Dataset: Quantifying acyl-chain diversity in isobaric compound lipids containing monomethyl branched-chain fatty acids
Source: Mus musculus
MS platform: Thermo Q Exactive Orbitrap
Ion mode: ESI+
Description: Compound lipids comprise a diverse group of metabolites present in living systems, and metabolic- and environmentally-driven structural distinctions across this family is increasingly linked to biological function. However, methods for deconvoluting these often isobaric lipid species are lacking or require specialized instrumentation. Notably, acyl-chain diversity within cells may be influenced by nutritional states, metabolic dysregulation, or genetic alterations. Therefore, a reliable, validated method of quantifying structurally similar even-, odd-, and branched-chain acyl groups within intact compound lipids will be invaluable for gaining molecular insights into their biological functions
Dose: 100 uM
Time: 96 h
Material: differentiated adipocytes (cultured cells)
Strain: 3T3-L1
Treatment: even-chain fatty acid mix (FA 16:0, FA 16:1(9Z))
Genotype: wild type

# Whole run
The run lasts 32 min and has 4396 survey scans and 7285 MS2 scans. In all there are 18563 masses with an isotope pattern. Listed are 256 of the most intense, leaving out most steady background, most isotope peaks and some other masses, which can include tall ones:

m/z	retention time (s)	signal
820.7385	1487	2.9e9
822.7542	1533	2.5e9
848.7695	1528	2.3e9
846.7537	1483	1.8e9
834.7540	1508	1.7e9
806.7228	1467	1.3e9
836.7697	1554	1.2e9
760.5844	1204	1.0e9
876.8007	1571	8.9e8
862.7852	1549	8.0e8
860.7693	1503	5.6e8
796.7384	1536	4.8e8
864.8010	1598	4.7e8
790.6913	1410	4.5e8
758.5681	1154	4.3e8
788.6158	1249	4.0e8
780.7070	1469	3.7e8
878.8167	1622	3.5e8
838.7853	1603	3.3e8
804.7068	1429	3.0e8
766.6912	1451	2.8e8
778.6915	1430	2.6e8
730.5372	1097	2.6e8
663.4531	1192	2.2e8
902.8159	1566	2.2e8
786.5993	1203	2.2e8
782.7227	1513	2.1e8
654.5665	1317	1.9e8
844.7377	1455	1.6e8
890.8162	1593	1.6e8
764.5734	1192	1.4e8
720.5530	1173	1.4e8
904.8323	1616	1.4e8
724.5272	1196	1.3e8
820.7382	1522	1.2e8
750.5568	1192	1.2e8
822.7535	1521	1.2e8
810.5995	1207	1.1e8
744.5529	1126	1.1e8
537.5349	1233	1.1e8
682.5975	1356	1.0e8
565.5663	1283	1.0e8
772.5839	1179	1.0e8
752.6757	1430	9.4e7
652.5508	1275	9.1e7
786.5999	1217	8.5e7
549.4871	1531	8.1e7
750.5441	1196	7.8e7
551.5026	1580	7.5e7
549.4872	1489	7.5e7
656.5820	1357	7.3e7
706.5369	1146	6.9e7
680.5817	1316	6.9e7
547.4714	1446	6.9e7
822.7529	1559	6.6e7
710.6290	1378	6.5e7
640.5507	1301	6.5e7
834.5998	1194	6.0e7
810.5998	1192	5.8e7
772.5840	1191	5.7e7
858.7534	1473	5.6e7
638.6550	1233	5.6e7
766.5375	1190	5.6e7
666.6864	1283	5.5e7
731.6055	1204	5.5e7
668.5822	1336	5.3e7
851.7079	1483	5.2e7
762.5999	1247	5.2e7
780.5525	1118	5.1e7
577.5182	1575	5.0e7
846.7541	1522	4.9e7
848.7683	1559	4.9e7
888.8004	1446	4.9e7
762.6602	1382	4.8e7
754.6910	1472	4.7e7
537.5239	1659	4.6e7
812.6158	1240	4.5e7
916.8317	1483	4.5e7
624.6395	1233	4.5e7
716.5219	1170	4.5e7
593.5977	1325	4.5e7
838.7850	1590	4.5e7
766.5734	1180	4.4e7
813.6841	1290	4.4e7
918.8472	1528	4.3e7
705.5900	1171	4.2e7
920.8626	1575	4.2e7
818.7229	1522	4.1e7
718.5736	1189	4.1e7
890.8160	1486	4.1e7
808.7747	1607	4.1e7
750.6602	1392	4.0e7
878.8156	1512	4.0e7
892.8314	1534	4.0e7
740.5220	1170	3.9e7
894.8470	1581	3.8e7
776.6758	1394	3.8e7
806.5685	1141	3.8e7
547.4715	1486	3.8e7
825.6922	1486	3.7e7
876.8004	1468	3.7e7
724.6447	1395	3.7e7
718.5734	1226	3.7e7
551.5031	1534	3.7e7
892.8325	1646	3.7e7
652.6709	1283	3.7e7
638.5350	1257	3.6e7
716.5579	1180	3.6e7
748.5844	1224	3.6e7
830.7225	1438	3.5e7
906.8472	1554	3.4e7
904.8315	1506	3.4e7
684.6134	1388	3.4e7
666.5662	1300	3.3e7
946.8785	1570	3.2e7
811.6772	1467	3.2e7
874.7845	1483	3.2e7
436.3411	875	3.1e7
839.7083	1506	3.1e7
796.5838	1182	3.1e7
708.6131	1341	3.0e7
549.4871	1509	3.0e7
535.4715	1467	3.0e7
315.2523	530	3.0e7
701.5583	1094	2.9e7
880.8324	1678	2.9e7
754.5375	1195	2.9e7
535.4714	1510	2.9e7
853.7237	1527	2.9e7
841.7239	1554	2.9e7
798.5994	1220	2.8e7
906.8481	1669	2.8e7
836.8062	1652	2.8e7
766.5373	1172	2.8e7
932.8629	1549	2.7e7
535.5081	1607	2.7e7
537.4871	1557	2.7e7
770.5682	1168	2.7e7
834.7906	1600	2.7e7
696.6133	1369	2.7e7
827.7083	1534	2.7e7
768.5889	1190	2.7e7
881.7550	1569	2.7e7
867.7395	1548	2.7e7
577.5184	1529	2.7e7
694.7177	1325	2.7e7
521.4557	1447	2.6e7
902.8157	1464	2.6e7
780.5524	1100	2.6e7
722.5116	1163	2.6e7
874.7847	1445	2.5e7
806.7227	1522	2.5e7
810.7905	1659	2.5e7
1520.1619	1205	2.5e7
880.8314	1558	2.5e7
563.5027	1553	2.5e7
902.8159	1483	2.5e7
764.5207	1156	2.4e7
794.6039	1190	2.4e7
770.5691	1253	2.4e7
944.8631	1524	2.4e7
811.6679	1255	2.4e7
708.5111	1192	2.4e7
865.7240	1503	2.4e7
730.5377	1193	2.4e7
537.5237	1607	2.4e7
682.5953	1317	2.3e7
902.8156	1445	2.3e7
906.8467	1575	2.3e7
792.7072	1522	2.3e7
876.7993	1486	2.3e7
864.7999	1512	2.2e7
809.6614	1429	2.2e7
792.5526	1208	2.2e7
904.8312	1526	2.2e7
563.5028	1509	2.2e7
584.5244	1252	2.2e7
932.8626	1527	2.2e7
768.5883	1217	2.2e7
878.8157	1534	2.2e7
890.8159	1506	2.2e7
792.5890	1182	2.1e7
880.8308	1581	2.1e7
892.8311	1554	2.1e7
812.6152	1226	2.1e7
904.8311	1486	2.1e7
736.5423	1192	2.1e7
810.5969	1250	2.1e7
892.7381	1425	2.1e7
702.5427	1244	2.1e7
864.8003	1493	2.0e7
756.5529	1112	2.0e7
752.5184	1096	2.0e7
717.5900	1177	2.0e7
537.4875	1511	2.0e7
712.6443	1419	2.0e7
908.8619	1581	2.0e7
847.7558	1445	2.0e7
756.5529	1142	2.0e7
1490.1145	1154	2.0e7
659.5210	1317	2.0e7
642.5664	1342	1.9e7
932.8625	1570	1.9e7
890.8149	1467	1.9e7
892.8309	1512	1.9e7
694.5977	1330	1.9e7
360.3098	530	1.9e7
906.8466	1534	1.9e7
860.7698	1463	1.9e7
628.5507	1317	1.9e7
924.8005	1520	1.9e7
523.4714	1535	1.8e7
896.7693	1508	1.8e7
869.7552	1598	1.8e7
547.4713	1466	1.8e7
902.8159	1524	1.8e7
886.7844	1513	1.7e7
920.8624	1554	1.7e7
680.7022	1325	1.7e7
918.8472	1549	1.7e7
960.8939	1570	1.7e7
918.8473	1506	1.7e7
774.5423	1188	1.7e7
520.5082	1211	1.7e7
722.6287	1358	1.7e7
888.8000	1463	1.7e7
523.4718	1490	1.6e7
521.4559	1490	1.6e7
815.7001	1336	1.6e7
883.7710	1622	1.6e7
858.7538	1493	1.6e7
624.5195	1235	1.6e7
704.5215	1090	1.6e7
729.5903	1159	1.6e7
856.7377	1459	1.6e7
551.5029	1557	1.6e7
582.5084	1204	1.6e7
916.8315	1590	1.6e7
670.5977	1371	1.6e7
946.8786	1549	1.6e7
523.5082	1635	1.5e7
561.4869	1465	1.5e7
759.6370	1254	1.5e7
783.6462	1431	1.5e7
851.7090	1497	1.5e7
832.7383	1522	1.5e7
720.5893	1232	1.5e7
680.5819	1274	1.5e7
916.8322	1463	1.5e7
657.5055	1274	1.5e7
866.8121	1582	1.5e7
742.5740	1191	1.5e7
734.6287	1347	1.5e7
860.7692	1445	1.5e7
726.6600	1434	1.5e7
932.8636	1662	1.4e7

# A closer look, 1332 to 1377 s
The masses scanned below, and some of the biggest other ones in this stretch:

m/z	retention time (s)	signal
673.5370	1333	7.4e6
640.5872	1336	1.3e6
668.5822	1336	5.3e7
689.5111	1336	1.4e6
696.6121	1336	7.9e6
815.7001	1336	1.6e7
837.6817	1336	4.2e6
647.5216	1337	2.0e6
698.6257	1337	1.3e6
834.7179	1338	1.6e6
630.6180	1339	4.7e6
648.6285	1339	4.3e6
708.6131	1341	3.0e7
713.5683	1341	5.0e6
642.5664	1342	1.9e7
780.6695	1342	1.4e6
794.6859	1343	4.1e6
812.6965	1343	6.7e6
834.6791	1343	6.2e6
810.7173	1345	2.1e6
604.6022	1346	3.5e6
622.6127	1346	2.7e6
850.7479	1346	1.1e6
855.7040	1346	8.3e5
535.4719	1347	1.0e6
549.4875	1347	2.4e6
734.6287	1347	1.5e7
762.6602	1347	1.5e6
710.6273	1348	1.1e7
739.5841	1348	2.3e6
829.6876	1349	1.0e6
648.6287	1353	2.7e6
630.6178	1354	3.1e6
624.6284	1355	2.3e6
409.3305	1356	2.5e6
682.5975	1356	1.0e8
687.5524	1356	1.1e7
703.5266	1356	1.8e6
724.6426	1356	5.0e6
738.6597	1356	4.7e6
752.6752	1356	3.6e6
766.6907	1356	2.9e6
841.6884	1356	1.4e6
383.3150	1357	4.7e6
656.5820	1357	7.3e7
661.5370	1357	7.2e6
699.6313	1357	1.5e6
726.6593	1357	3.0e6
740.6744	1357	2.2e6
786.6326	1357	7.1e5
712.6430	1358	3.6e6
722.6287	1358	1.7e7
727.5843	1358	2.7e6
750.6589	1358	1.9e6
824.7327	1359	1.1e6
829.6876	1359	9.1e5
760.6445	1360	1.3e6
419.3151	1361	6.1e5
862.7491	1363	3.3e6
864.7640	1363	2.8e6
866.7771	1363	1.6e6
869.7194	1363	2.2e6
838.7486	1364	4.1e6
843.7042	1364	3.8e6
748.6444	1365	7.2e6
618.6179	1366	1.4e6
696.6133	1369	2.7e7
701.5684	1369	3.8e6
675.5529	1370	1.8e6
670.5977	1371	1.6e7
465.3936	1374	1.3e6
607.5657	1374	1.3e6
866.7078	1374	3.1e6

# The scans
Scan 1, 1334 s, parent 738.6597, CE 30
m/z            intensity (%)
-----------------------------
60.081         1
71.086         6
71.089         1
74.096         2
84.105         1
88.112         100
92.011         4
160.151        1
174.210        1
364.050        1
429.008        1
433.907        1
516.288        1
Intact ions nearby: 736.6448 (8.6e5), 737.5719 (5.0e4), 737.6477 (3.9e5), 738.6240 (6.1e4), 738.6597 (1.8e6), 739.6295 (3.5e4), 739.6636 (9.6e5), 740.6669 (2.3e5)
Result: Tentative composition C45H88NO6+. This scan alone may not settle the call. Confidence 0.71.
Peak assignments:
71.086: C5H11+

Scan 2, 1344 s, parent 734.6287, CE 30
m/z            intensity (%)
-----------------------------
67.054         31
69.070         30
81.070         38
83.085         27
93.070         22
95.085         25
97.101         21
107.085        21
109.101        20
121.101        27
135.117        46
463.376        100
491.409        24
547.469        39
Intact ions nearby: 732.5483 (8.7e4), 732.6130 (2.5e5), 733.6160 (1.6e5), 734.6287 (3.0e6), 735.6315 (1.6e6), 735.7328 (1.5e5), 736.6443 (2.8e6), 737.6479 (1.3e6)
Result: Level 3: TG 42:3 | C45H80O6 | [M+NH4]+.
Peak assignments:
491.409: C31H55O4+
463.376: C29H51O4+
135.117: C10H15+
121.101: C9H13+
109.101: C8H13+
107.085: C8H11+
97.101: C7H13+
95.085: C7H11+
93.070: C7H9+
83.085: C6H11+
81.070: C6H9+
69.070: C5H9+
67.054: C5H7+

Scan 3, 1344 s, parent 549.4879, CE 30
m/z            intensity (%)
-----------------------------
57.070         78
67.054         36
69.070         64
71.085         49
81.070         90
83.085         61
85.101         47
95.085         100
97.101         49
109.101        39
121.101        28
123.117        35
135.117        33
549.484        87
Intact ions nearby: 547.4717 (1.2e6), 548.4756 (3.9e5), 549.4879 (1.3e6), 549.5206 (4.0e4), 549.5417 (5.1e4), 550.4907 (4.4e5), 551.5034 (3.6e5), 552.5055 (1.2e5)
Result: Ion C35H65O4+, likely [M+H-H2O]+ of C35H66O5; structure open. Confidence 0.94. Likely class: Glycerolipids.
Peak assignments:
549.484: C35H65O4+ (precursor)
135.117: C10H15+
123.117: C9H15+
121.101: C9H13+
109.101: C8H13+
97.101: C7H13+
95.085: C7H11+
85.101: C6H13+
83.085: C6H11+
81.070: C6H9+
71.085: C5H11+
69.070: C5H9+
67.054: C5H7+
57.070: C4H9+

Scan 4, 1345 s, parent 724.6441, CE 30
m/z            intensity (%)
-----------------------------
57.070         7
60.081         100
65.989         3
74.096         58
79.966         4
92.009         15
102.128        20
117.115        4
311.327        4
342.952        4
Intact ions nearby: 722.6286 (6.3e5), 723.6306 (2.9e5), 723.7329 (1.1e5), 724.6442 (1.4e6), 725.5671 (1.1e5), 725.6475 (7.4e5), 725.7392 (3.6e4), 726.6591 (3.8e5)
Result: Tentative composition C44H86NO6+. Confidence 0.56.
Peak assignments:
102.128: C6H16N+
74.096: C4H12N+
60.081: C3H10N+
57.070: C4H9+

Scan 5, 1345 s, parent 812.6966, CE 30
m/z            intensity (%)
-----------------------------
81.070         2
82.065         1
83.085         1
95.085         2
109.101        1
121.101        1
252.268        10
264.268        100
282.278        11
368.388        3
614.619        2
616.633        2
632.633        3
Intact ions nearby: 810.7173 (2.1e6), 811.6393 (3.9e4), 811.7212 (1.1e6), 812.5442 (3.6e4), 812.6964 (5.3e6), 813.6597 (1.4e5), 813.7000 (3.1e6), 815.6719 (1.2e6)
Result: hexosylceramide; HexCer 18:1;O2/24:0; C48H93NO8; [M+H]+.
Peak assignments:
282.278: C18H36NO+
264.268: C18H34N+
252.268: C17H34N+

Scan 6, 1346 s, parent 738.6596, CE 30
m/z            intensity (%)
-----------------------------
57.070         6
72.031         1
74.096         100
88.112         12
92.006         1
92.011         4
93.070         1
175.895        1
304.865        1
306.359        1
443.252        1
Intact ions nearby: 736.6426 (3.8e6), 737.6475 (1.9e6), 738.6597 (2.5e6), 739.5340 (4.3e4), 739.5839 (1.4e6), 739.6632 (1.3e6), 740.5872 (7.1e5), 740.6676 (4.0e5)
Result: Tentative composition C45H88NO6+. Confidence 0.72.
Peak assignments:
57.070: C4H9+

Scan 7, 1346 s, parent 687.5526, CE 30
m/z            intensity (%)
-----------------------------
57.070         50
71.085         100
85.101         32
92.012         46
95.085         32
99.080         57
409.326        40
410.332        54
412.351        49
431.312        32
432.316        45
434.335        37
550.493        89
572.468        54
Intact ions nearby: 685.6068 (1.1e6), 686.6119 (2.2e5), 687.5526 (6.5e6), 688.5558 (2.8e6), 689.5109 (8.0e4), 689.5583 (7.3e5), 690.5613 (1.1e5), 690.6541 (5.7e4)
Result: Tentative composition C41H76NaO6+.
Peak assignments:
431.312: C25H44NaO4+
99.080: C6H11O+
95.085: C7H11+
85.101: C6H13+
71.085: C5H11+
57.070: C4H9+

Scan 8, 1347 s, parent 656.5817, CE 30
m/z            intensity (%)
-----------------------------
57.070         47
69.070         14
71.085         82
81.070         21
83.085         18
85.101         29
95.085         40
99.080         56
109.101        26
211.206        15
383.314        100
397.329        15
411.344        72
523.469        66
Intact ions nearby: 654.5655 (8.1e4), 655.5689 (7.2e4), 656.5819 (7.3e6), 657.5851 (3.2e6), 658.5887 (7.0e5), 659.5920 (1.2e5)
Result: triacylglycerol; TG 36:0; C39H74O6; [M+NH4]+.
Peak assignments:
523.469: C33H63O4+
411.344: C25H47O4+
397.329: C24H45O4+
383.314: C23H43O4+
211.206: C14H27O+
109.101: C8H13+
99.080: C6H11O+
95.085: C7H11+
85.101: C6H13+
83.085: C6H11+
81.070: C6H9+
71.085: C5H11+
69.070: C5H9+
57.070: C4H9+

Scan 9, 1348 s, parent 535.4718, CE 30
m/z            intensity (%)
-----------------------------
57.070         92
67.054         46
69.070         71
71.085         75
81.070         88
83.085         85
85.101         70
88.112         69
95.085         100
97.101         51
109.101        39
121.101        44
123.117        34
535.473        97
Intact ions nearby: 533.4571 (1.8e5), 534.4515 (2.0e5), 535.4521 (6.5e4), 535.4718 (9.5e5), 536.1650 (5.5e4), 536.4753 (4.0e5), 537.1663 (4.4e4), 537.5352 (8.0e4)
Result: Ion C34H63O4+, likely [M+H-H2O]+ of C34H64O5; structure open. Confidence 0.79. Likely class: Glycerolipids.
Peak assignments:
535.473: C34H63O4+ (precursor)
123.117: C9H15+
121.101: C9H13+
109.101: C8H13+
97.101: C7H13+
95.085: C7H11+
85.101: C6H13+
83.085: C6H11+
81.070: C6H9+
71.085: C5H11+
69.070: C5H9+
67.054: C5H7+
57.070: C4H9+

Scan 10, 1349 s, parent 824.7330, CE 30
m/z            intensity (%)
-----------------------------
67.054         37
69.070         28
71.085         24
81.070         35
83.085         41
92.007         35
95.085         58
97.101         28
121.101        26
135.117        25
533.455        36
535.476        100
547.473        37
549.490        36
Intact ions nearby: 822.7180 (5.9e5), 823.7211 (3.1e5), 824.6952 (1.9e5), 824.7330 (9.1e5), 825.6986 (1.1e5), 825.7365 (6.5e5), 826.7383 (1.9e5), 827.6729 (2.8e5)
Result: Tentative composition C50H98NO7+. Confidence 0.58.
Peak assignments:
135.117: C10H15+
121.101: C9H13+
97.101: C7H13+
95.085: C7H11+
83.085: C6H11+
81.070: C6H9+
71.085: C5H11+
69.070: C5H9+
67.054: C5H7+

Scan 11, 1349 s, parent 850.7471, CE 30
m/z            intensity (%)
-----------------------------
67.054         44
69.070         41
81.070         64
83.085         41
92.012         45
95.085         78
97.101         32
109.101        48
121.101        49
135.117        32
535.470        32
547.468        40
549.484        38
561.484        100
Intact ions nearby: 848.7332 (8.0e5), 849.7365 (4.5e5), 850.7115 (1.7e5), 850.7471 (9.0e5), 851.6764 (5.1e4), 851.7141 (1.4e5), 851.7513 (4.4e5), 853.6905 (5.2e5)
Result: Tentative composition C52H100NO7+. Confidence 0.54.
Peak assignments:
549.484: C35H65O4+
535.470: C34H63O4+
135.117: C10H15+
121.101: C9H13+
109.101: C8H13+
97.101: C7H13+
95.085: C7H11+
83.085: C6H11+
81.070: C6H9+
69.070: C5H9+
67.054: C5H7+

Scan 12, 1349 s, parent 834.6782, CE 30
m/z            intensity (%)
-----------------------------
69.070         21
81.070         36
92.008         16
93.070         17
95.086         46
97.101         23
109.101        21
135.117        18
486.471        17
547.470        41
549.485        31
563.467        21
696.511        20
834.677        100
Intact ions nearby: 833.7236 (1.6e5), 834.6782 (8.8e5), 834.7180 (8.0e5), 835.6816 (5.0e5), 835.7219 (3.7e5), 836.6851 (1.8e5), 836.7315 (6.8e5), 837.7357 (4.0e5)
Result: Appears at about the same time as scan 5, and together they fit one molecule, C48H93NO8, as [M+H]+ there and [M+Na]+ here. [M+Na]+ of HexCer 42:1;O2, C48H93NO8. This ion alone may not settle the call. Confidence 0.91.
Peak assignments:
834.677: C48H93NNaO8+ (precursor)
563.467: C35H63O5+
135.117: C10H15+
109.101: C8H13+
97.101: C7H13+
95.086: C7H11+
93.070: C7H9+
81.070: C6H9+
69.070: C5H9+

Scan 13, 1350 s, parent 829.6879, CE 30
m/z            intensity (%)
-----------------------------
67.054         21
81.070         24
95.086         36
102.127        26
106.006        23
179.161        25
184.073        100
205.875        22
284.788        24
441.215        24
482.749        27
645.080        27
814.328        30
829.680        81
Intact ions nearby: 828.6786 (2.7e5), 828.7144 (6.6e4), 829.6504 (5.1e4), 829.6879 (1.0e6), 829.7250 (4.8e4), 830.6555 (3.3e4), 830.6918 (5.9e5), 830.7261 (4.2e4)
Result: Small ions: 102.127 C6H16N+, 95.086 C7H11+, 81.070 C6H9+, 67.054 C5H7+.

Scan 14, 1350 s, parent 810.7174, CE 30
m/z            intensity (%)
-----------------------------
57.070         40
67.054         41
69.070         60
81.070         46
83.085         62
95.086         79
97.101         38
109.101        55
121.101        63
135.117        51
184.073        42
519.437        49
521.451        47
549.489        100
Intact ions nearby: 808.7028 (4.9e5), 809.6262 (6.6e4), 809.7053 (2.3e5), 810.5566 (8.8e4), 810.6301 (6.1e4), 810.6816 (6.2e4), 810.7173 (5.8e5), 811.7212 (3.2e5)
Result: Small ions: 135.117 C10H15+, 121.101 C9H13+, 109.101 C8H13+, 97.101 C7H13+, 95.086 C7H11+, 83.085 C6H11+, 81.070 C6H9+, 69.070 C5H9+, 67.054 C5H7+, 57.070 C4H9+.

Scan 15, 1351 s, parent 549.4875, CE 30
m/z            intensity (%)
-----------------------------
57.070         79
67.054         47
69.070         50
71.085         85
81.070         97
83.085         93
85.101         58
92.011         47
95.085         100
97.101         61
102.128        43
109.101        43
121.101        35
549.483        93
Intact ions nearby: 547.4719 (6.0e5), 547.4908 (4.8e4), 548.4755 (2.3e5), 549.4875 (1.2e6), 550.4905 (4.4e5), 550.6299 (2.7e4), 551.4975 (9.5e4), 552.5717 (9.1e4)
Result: Ion C35H65O4+, likely [M+H-H2O]+ of C35H66O5; structure open. Confidence 0.93. Likely class: Glycerolipids.
Peak assignments:
549.483: C35H65O4+ (precursor)
121.101: C9H13+
109.101: C8H13+
97.101: C7H13+
95.085: C7H11+
85.101: C6H13+
83.085: C6H11+
81.070: C6H9+
71.085: C5H11+
69.070: C5H9+
67.054: C5H7+
57.070: C4H9+

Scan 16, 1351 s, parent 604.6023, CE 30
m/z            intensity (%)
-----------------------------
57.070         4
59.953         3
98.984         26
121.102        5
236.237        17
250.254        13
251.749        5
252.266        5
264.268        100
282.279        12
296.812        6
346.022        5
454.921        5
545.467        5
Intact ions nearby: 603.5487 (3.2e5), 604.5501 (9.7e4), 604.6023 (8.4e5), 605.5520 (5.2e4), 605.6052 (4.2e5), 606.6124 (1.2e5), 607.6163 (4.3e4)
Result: The fragments point to ceramide: Cer 18:1;O2/22:0, C40H79NO3, [M+H-H2O]+.
Peak assignments:
282.279: C18H36NO+
264.268: C18H34N+
236.237: C16H30N+
121.102: C9H13+

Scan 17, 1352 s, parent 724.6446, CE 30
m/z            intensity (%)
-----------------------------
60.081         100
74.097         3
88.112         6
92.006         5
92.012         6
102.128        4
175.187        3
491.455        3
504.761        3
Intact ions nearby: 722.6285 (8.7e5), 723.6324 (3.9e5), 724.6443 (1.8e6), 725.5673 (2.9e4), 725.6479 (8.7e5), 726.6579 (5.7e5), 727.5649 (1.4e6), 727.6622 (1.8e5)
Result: Tentative composition C44H86NO6+. Confidence 0.56.
Peak assignments:
88.112: C5H14N+
60.081: C3H10N+

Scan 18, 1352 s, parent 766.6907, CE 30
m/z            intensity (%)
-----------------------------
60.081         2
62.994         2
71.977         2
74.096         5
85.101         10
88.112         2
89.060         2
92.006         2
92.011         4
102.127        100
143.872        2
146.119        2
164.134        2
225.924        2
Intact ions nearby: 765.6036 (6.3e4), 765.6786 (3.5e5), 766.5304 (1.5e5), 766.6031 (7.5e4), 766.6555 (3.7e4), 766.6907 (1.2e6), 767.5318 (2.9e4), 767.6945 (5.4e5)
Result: Small ions: 102.127 C6H16N+, 85.101 C6H13+, 74.096 C4H12N+.

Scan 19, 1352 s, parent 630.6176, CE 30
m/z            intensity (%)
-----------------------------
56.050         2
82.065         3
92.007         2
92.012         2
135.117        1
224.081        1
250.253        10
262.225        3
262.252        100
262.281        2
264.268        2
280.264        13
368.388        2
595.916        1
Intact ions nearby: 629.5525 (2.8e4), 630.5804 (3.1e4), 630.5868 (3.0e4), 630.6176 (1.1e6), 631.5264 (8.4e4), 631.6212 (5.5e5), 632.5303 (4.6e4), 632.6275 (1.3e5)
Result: Ion formula C42H80NO2+; adduct and structure open. Confidence 1.00.
Peak assignments:
280.264: C18H34NO+
262.252: C18H32N+
250.253: C17H32N+

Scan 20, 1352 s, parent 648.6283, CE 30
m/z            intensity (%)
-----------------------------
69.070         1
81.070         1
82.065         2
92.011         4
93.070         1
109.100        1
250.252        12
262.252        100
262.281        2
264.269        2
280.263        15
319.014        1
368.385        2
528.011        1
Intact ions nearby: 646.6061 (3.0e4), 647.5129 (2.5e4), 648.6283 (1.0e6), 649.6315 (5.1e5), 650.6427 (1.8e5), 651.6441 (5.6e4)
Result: A weak lead: Cer 42:2;O2, C42H81NO3, [M+H]+. Confidence 0.61.
Peak assignments:
280.263: C18H34NO+
262.252: C18H32N+
250.252: C17H32N+

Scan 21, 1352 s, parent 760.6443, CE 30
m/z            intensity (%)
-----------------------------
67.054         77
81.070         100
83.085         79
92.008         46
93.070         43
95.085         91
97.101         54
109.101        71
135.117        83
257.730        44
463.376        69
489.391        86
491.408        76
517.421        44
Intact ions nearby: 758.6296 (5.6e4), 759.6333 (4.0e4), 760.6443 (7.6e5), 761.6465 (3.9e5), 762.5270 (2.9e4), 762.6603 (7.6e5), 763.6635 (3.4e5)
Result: Ion C47H86NO6+, likely [M+NH4]+ of C47H82O6; structure open. Confidence 0.91. Likely class: Glycerolipids.
Peak assignments:
491.408: C31H55O4+
489.391: C31H53O4+
463.376: C29H51O4+
135.117: C10H15+
109.101: C8H13+
97.101: C7H13+
95.085: C7H11+
93.070: C7H9+
83.085: C6H11+
81.070: C6H9+
67.054: C5H7+

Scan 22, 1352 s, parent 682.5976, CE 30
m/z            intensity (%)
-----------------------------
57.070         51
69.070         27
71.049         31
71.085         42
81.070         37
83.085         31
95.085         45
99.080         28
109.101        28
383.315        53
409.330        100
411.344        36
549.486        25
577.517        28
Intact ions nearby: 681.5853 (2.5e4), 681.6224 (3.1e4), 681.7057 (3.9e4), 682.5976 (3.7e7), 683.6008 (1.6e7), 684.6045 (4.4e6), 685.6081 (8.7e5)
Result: Elutes with scan 7, and together they fit one molecule, C41H76O6, as [M+Na]+ there and [M+NH4]+ here. Lipid: TG 38:1 (C41H76O6, [M+NH4]+).
Peak assignments:
577.517: C37H69O4+
549.486: C35H65O4+
409.330: C25H45O4+
383.315: C23H43O4+
109.101: C8H13+
99.080: C6H11O+
95.085: C7H11+
83.085: C6H11+
81.070: C6H9+
71.085: C5H11+
71.049: C4H7O+
69.070: C5H9+
57.070: C4H9+

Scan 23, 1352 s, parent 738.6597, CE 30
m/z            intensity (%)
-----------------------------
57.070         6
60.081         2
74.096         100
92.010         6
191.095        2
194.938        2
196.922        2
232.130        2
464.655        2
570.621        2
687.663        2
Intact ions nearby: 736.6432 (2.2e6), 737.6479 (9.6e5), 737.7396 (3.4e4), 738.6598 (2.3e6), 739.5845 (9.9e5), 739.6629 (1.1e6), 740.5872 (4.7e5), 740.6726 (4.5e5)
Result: Tentative composition C45H88NO6+. Confidence 0.72.
Peak assignments:
57.070: C4H9+

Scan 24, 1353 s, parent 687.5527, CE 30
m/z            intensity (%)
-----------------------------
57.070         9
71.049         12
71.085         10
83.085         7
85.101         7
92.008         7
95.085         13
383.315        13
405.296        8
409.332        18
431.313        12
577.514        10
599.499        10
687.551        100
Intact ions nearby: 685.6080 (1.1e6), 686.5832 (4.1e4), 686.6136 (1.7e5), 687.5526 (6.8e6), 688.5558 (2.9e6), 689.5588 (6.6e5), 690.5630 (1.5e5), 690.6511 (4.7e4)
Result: Comes out with scan 22, and the two masses fit one molecule, C41H76O6, as [M+NH4]+ there and [M+Na]+ here. That would make the ion C41H76NaO6+.
Peak assignments:
687.551: C41H76NaO6+ (precursor)
599.499: C37H68NaO4+ (loss of C4H8O2)
577.514: C35H70NaO4+
431.313: C25H44NaO4+
405.296: C23H42NaO4+
383.315: C23H43O4+
95.085: C7H11+
85.101: C6H13+
83.085: C6H11+
71.085: C5H11+
71.049: C4H7O+
57.070: C4H9+

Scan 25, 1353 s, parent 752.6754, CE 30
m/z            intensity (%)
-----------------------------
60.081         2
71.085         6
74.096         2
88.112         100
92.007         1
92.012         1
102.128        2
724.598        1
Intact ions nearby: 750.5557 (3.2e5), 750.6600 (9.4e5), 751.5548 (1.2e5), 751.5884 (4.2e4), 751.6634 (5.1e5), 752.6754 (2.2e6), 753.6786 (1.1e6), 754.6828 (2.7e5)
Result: Tentative composition C46H90NO6+. Confidence 0.79.
Peak assignments:
71.085: C5H11+

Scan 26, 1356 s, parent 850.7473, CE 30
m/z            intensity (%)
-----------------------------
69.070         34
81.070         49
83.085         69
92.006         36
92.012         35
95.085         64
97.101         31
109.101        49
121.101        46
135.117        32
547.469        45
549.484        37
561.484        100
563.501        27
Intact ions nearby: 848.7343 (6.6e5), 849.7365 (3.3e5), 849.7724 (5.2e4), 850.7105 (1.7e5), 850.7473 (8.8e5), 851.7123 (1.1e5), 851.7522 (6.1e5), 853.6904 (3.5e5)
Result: Tentative composition C52H100NO7+. Confidence 0.54.
Peak assignments:
563.501: C36H67O4+
549.484: C35H65O4+
547.469: C35H63O4+
135.117: C10H15+
121.101: C9H13+
109.101: C8H13+
97.101: C7H13+
95.085: C7H11+
83.085: C6H11+
81.070: C6H9+
69.070: C5H9+

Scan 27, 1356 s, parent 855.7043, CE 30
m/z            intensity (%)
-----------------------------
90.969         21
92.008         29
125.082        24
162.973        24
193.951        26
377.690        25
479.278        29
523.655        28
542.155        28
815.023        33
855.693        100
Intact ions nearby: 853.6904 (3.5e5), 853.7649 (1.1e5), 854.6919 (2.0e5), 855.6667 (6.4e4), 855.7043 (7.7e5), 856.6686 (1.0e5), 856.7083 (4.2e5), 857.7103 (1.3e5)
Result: Tentative composition C52H96NaO7+. This ion alone may not settle the call. Much of the strong signal is not assigned to this ion.

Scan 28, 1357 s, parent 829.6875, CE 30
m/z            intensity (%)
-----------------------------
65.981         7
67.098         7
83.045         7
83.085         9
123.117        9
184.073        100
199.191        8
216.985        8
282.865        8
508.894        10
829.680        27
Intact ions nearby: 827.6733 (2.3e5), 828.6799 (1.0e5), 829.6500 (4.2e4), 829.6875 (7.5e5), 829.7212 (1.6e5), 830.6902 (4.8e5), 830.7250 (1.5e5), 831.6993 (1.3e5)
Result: Small ions: 123.117 C9H15+, 83.085 C6H11+.

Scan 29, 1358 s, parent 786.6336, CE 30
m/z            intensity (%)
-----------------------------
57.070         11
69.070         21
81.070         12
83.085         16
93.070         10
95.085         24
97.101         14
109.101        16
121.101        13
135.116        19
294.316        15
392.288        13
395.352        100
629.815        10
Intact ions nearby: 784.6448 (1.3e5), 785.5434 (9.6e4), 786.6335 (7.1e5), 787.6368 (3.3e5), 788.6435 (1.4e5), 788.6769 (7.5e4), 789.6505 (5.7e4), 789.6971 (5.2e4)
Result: Ion formula C45H89NO7P+; adduct and structure open. Confidence 0.96. Likely class: Glycerophospholipids. This scan alone may not settle the call.
Peak assignments:
395.352: C25H47O3+
135.116: C10H15+
121.101: C9H13+
109.101: C8H13+
97.101: C7H13+
95.085: C7H11+
93.070: C7H9+
83.085: C6H11+
81.070: C6H9+
69.070: C5H9+
57.070: C4H9+

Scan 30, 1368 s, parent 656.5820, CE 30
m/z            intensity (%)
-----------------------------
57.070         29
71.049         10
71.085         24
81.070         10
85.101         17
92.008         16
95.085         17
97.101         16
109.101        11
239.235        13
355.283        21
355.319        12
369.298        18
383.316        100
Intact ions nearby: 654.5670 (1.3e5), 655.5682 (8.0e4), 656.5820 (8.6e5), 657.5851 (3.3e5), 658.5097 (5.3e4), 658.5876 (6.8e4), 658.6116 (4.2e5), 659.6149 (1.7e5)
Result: Ion C39H78NO6+, likely [M+NH4]+ of C39H74O6; structure open. Confidence 0.96. Likely class: Glycerolipids.
Peak assignments:
383.316: C23H43O4+
369.298: C22H41O4+
355.319: C22H43O3+
355.283: C21H39O4+
109.101: C8H13+
97.101: C7H13+
95.085: C7H11+
85.101: C6H13+
81.070: C6H9+
71.085: C5H11+
71.049: C4H7O+
57.070: C4H9+

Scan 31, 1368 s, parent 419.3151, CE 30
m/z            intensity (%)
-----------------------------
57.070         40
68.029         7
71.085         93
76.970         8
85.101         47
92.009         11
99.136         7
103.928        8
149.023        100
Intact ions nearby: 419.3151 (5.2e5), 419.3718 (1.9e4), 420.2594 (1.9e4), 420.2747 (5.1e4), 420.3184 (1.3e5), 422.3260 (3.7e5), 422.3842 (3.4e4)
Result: Ion formula C26H43O4+; adduct and structure open. Confidence 1.00. Likely class: Benzene and substituted derivatives.
Peak assignments:
149.023: C8H5O3+
85.101: C6H13+
71.085: C5H11+
57.070: C4H9+

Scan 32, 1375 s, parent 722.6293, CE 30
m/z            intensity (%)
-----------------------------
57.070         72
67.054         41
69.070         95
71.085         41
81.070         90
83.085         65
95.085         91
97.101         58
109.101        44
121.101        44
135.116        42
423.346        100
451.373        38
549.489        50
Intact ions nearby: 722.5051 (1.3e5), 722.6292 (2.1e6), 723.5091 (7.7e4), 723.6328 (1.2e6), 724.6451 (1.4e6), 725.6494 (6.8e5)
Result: Tentative composition C44H84NO6+. Confidence 0.89. Likely class: Glycerolipids.
Peak assignments:
423.346: C26H47O4+
135.116: C10H15+
121.101: C9H13+
109.101: C8H13+
97.101: C7H13+
95.085: C7H11+
83.085: C6H11+
81.070: C6H9+
71.085: C5H11+
69.070: C5H9+
67.054: C5H7+
57.070: C4H9+

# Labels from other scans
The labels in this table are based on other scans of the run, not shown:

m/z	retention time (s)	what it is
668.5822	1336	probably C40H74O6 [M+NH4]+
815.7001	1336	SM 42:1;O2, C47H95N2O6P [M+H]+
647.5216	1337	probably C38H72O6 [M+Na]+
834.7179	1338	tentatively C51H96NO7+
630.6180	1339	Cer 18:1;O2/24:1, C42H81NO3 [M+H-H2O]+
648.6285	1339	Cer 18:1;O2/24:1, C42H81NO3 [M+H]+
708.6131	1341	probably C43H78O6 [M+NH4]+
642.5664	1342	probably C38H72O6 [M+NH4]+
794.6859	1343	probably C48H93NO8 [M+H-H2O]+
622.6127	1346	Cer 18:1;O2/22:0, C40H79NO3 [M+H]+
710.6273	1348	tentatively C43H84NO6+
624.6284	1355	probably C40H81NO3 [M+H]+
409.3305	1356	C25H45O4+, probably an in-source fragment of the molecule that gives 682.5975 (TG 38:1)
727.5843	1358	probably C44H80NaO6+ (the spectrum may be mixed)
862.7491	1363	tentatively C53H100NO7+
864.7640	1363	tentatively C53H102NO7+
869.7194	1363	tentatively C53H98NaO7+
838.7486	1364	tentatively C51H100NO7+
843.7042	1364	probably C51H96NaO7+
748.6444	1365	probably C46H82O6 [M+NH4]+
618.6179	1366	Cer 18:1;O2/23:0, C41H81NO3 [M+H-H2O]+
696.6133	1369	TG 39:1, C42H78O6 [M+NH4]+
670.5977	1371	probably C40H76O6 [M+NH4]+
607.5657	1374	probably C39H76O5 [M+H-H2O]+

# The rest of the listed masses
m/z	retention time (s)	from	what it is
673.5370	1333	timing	probably [M+Na]+ of the molecule that gives 668.5822 (C40H74O6)
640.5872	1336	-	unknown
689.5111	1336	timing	probably [M+K]+ of the molecule that gives 668.5822 (C40H74O6)
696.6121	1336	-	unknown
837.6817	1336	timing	probably [M+Na]+ of the molecule that gives 815.7001 (SM 42:1;O2)
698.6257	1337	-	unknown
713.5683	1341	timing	probably [M+Na]+ of the molecule that gives 708.6131 (C43H78O6)
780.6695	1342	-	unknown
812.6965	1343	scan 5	HexCer 18:1;O2/24:0, C48H93NO8 [M+H]+
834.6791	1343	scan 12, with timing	probably [M+Na]+ of the molecule that gives 812.6965 (HexCer 18:1;O2/24:0)
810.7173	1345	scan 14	unknown
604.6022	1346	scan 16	Cer 18:1;O2/22:0, C40H79NO3 [M+H-H2O]+
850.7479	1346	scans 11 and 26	tentatively C52H100NO7+
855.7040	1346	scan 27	tentatively C52H96NaO7+ (the spectrum may be mixed)
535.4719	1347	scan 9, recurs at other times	probably C34H64O5 [M+H-H2O]+ (perhaps background, or a peak's tail)
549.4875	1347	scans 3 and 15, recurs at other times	probably C35H66O5 [M+H-H2O]+ (perhaps background, or a peak's tail)
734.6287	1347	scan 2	TG 42:3, C45H80O6 [M+NH4]+
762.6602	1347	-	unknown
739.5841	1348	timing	probably [M+Na]+ of the molecule that gives 734.6287 (TG 42:3)
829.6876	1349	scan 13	unknown
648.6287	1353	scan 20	tentatively Cer 42:2;O2, C42H81NO3 [M+H]+
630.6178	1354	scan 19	C42H80NO2+
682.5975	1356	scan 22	TG 38:1, C41H76O6 [M+NH4]+
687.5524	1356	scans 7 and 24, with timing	probably [M+Na]+ of the molecule that gives 682.5975 (TG 38:1)
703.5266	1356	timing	probably [M+K]+ of the molecule that gives 682.5975 (TG 38:1)
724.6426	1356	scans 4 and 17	tentatively C44H86NO6+
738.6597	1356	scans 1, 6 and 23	tentatively C45H88NO6+
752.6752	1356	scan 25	tentatively C46H90NO6+
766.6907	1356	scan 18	unknown
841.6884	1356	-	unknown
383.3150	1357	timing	probably an in-source fragment of the molecule that gives 682.5975 (TG 38:1)
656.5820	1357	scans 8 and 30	TG 36:0, C39H74O6 [M+NH4]+
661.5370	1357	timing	probably [M+Na]+ of the molecule that gives 656.5820 (TG 36:0)
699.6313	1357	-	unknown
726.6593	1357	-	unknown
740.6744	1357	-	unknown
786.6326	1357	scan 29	probably C45H89NO7P+
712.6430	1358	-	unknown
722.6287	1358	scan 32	tentatively C44H84NO6+
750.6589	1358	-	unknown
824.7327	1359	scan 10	tentatively C50H98NO7+
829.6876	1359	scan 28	unknown
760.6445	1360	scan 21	probably C47H82O6 [M+NH4]+
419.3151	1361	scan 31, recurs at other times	C26H43O4+ (perhaps background, or a peak's tail)
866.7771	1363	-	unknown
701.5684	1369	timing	probably [M+Na]+ of the molecule that gives 696.6133 (TG 39:1)
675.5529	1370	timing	probably [M+Na]+ of the molecule that gives 670.5977 (C40H76O6)
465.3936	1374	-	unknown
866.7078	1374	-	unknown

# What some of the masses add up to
- At 1336 s, 3 masses probably come from one molecule, C40H74O6: 668.5822 [M+NH4]+, 673.5370 [M+Na]+ and 689.5111 [M+K]+.
- At 1336 s, 2 masses probably come from one molecule, SM 42:1;O2 (C47H95N2O6P): 815.7001 [M+H]+ and 837.6817 [M+Na]+.
- At 1341 s, 2 masses probably come from one molecule, C43H78O6: 708.6131 [M+NH4]+ and 713.5683 [M+Na]+.
- At 1343 s, 2 masses probably come from one molecule, HexCer 18:1;O2/24:0 (C48H93NO8): 812.6965 [M+H]+ and 834.6791 [M+Na]+.
- At 1347 s, 2 masses probably come from one molecule, TG 42:3 (C45H80O6): 734.6287 [M+NH4]+ and 739.5841 [M+Na]+.
- At 1356 s, 5 masses probably come from one molecule, TG 38:1 (C41H76O6): 682.5975 [M+NH4]+, 687.5524 [M+Na]+, 703.5266 [M+K]+, 383.3150 fragment and 409.3305 fragment.
- At 1357 s, 2 masses probably come from one molecule, TG 36:0 (C39H74O6): 656.5820 [M+NH4]+ and 661.5370 [M+Na]+.
- At 1369 s, 2 masses probably come from one molecule, TG 39:1 (C42H78O6): 696.6133 [M+NH4]+ and 701.5684 [M+Na]+.
- At 1371 s, 2 masses probably come from one molecule, C40H76O6: 670.5977 [M+NH4]+ and 675.5529 [M+Na]+.